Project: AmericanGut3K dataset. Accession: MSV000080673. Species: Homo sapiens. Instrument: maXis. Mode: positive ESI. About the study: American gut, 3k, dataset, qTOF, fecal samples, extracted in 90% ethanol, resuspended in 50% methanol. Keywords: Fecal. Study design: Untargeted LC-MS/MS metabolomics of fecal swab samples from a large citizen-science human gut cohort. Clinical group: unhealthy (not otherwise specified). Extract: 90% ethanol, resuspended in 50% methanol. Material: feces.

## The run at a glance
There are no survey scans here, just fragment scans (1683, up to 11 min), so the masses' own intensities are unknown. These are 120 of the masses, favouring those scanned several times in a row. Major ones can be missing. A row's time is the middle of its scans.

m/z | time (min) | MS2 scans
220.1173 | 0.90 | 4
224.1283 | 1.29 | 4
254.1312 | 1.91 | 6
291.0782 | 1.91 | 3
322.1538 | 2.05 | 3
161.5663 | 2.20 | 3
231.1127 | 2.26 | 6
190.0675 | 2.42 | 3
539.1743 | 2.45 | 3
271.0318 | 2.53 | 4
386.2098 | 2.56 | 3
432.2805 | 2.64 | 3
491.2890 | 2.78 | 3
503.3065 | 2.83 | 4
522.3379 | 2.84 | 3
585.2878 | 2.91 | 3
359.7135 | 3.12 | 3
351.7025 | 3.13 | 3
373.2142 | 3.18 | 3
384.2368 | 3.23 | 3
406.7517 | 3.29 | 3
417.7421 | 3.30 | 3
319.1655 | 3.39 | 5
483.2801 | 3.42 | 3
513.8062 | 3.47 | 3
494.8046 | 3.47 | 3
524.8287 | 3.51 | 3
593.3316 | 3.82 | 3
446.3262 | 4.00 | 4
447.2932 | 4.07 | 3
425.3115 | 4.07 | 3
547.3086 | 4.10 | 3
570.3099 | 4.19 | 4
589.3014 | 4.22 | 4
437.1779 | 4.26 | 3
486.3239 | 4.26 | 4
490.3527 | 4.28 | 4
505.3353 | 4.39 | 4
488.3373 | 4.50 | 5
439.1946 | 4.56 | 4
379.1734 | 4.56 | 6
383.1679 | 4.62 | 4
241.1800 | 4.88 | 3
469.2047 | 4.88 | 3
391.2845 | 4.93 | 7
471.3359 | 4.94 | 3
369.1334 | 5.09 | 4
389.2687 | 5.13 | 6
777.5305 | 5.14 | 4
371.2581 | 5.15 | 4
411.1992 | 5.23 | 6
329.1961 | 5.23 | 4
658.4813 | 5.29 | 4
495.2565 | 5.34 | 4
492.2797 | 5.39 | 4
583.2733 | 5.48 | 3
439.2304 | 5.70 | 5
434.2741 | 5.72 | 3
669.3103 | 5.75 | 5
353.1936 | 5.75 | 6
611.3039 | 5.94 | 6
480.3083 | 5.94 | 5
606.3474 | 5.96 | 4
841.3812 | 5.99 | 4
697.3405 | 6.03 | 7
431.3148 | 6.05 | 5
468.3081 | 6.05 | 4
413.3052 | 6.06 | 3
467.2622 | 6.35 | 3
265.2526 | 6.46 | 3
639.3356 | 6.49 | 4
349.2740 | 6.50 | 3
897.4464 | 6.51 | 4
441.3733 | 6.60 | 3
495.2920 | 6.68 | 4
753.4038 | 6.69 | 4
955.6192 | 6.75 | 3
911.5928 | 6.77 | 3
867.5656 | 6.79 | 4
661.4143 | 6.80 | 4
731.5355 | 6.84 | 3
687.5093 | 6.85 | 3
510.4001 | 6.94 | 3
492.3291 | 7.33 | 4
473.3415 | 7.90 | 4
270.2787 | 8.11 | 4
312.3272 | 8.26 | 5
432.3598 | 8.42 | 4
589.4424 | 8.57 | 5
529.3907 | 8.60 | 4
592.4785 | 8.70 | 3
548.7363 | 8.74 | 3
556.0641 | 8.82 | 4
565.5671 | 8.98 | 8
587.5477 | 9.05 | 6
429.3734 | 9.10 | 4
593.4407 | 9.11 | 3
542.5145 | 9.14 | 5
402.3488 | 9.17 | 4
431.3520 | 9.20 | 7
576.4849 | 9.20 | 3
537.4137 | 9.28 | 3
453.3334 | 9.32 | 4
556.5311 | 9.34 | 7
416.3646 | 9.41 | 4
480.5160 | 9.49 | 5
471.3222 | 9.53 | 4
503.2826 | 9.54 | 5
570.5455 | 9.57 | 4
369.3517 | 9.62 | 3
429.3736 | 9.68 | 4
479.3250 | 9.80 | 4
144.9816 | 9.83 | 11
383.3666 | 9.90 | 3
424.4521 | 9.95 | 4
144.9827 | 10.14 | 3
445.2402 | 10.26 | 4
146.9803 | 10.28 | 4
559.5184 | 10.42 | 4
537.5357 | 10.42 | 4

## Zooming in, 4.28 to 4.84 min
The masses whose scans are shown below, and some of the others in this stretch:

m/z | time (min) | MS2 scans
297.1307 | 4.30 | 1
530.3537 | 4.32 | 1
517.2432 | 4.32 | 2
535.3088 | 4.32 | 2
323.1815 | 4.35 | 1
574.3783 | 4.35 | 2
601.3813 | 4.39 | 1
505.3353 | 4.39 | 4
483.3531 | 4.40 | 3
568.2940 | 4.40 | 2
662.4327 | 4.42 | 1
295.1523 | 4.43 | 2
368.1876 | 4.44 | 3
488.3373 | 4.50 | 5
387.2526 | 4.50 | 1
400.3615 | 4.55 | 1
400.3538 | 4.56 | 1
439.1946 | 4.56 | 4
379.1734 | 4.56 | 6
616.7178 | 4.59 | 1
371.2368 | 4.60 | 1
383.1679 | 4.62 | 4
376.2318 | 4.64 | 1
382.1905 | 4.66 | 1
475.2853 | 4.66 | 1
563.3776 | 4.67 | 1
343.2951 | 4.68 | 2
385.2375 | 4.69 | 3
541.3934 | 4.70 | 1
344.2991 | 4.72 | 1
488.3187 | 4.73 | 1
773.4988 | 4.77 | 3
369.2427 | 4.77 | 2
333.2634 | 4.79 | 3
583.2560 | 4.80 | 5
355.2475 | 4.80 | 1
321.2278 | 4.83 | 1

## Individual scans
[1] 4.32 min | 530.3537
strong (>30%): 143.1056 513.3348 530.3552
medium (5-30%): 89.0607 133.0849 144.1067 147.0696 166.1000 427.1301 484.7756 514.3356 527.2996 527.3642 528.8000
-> [M+NH4]+ of C24H48O11; best candidate, uncertain: CCCCCC(=O)OCCOCCOCCOCCOCCOCCOCCOCCOCCO. This scan alone may not settle the call. (p = 0.67).
Structure candidates for C24H48O11 [M+NH4]+, most likely first: CCCCCC(=O)OCCOCCOCCOCCOCCOCCOCCOCCOCCO, p=0.67; not listed, p=0.33
Peaks: 133.0849 = C6H13O3+; 143.1056 = C8H15O2+; 530.3552 = C24H52NO11+ precursor

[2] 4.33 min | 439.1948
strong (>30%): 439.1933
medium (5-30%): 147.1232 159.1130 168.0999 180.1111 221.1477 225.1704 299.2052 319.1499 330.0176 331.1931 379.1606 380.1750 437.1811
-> Tentative composition C20H32NaO9+. This scan alone may not settle the call.

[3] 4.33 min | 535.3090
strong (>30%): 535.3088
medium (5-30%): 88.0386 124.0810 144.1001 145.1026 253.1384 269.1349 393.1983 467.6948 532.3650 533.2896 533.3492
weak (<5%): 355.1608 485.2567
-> Elutes with scan 1, and together they fit one molecule, C24H48O11, as [M+NH4]+ there and [M+Na]+ here. So this ion is probably C24H48NaO11+.

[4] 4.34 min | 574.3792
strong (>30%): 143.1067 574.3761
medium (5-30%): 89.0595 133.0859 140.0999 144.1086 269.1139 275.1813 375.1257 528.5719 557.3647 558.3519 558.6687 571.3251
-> Tentative composition C26H56NO12+. (p = 0.83).
Peaks: 89.0595 = C4H9O2+; 133.0859 = C6H13O3+; 143.1067 = C8H15O2+; 574.3761 = C26H56NO12+ precursor

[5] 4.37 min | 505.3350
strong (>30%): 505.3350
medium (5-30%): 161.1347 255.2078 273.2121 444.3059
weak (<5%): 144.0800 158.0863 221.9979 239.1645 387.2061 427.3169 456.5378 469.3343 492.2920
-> Tentative composition C26H49O9+. This scan alone may not settle the call.

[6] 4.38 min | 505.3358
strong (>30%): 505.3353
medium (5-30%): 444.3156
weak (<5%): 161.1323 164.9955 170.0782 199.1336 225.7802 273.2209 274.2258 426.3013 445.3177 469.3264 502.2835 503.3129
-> Tentative composition C26H49O9+. This scan alone may not settle the call.

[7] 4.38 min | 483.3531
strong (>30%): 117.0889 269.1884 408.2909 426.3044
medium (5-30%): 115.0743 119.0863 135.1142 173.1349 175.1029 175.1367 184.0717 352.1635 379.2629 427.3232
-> Tentative composition C24H51O9+. Much of the strong signal is not assigned to this ion.

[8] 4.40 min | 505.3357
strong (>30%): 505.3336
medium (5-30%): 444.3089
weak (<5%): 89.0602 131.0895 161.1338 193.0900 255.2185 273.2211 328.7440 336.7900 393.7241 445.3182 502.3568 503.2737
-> Tentative composition C26H49O9+. This scan alone may not settle the call.

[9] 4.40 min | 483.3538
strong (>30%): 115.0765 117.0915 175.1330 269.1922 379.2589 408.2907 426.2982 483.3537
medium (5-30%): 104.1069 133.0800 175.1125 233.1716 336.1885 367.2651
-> Tentative composition C24H51O9+.

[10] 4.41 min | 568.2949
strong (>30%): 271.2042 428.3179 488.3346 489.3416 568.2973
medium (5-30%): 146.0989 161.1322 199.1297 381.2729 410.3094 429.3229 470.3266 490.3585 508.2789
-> By mass alone: 161.1322 C12H17+. No confident formula. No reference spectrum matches.

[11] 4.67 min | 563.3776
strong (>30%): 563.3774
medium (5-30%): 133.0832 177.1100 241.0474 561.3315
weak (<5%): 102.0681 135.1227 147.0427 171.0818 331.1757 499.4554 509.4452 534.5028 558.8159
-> Composition C27H56NaO10+; not identified further. Another ion of the same compound would help confirm this.

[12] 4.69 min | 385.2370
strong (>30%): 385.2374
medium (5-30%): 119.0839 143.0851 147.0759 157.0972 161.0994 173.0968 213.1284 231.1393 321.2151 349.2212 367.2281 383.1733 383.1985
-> Tentative composition C24H33O4+.

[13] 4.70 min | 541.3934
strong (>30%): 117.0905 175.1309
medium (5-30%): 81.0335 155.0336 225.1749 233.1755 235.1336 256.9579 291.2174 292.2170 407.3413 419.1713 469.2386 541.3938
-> Likely PPG (9), CC(O)COC(C)COC(C)COC(C)COC(C)COC(C)COC(C)COC(C)COC(C)CO (C27H56O10, [M+H]+).

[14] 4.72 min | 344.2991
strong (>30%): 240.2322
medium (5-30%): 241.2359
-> Composition C19H39N2O3+; not identified further. The selected precursor is its M+1 isotope peak. (p = 0.96)

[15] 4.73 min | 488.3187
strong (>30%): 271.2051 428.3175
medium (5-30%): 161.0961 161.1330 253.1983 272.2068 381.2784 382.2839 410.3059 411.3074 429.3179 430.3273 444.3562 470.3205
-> Formula candidates: C29H46NO3S+ 0.28. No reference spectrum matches.

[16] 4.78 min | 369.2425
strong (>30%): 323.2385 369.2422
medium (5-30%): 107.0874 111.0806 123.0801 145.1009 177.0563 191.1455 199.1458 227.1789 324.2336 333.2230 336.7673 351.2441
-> Composition C24H33O3+; not identified further. This scan alone may not settle the call.

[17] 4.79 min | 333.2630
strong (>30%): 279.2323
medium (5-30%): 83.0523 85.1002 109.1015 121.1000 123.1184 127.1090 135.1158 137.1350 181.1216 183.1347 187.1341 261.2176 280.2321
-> Likely formula C18H36O5 ([M+H]+, ion C18H37O5+). This scan alone may not settle the call. (p = 0.76).
Structure candidates for C18H36O5 [M+H]+, most likely first: Isophloionolic acid, O=C(O)CCCCCCCC(O)C(O)CCCCCCCCO, p=0.13; 9,10,13-trihydroxystearic acid, CCCCCC(O)CCC(O)C(O)CCCCCCCC(=O)O, p=0.05; 9,10,12-trihydroxyoctadecanoic acid, CCCCCCC(O)CC(O)C(O)CCCCCCCC(=O)O, p=0.04; not listed, p=0.78
Peaks: 85.1002 = C6H13+; 109.1015 = C8H13+; 121.1000 = C9H13+; 135.1158 = C10H15+; 181.1216 = C11H17O2+; 279.2323 = C18H31O2+ loss of 3 H2O

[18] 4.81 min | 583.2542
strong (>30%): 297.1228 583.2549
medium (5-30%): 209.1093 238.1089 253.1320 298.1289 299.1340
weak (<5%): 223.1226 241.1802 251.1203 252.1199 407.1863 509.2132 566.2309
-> Likely formula C33H34N4O6 ([M+H]+, ion C33H35N4O6+). (p = 0.76).
Structure candidates for C33H34N4O6 [M+H]+, most likely first: C=CC1=C(C)C(=O)NC1=Cc1[nH]c(Cc2[nH]c3c(c2CCC(=O)O)C(C)C2=C(C=C)C(=O)NC2=C3)c(CCC(=O)O)c1C, p=0.10; not listed, p=0.90
Peaks: 223.1226 = C15H15N2+; 238.1089 = C15H14N2O+•; 241.1802 = C14H25O3+; 297.1228 = C17H17N2O3+; 299.1340 = C12H19N4O5+; 407.1863 = C26H23N4O+; 583.2549 = C33H35N4O6+ precursor

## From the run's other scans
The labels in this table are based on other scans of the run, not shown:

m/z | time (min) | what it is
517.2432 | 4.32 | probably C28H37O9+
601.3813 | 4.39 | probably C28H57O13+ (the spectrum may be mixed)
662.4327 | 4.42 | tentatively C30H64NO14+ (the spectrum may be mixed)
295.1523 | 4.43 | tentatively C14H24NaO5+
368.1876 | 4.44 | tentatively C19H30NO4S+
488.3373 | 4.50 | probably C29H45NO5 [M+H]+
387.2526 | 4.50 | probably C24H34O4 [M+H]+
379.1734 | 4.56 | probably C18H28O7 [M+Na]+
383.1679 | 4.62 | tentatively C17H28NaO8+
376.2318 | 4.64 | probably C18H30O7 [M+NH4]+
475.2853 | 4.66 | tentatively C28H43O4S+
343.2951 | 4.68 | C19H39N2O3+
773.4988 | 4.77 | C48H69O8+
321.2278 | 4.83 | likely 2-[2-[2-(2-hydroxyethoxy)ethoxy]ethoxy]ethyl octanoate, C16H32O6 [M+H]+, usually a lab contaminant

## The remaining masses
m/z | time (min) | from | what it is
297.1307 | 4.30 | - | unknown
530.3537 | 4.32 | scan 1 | tentatively CCCCCC(=O)OCCOCCOCCOCCOCCOCCOCCOCCOCCO, C24H48O11 [M+NH4]+, usually a lab contaminant
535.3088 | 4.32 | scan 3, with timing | probably [M+Na]+ of the molecule that gives 530.3537 (tentatively CCCCCC(=O)OCCOCCOCCOCCOCCOCCOCCOCCOCCO), usually a lab contaminant
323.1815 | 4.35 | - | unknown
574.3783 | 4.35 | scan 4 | tentatively C26H56NO12+
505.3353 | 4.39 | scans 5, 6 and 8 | tentatively C26H49O9+
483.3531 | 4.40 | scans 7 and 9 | tentatively C24H51O9+ (the spectrum may be mixed)
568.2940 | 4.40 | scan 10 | unknown
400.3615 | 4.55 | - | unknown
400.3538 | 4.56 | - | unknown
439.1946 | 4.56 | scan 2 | tentatively C20H32NaO9+
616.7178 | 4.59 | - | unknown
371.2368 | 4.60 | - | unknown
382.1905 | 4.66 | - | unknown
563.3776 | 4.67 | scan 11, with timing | probably [M+Na]+ of the molecule that gives 541.3934 (likely PPG (9)), usually a lab contaminant
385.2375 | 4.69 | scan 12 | tentatively C24H33O4+
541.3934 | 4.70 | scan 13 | likely PPG (9), C27H56O10 [M+H]+, usually a lab contaminant
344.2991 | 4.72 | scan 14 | perhaps an isotope peak of C19H39N2O3+
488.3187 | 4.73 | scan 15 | unknown
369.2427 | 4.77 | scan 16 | probably C24H33O3+
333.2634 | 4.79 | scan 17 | probably C18H36O5 [M+H]+
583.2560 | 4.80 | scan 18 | probably C33H34N4O6 [M+H]+
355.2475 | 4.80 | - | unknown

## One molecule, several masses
- At 4.32 min, 2 masses probably come from one molecule, tentatively CCCCCC(=O)OCCOCCOCCOCCOCCOCCOCCOCCOCCO (C24H48O11), usually a lab contaminant: 530.3537 [M+NH4]+ and 535.3088 [M+Na]+.
- At 4.70 min, 2 masses probably come from one molecule, likely PPG (9) (C27H56O10), usually a lab contaminant: 541.3934 [M+H]+ and 563.3776 [M+Na]+.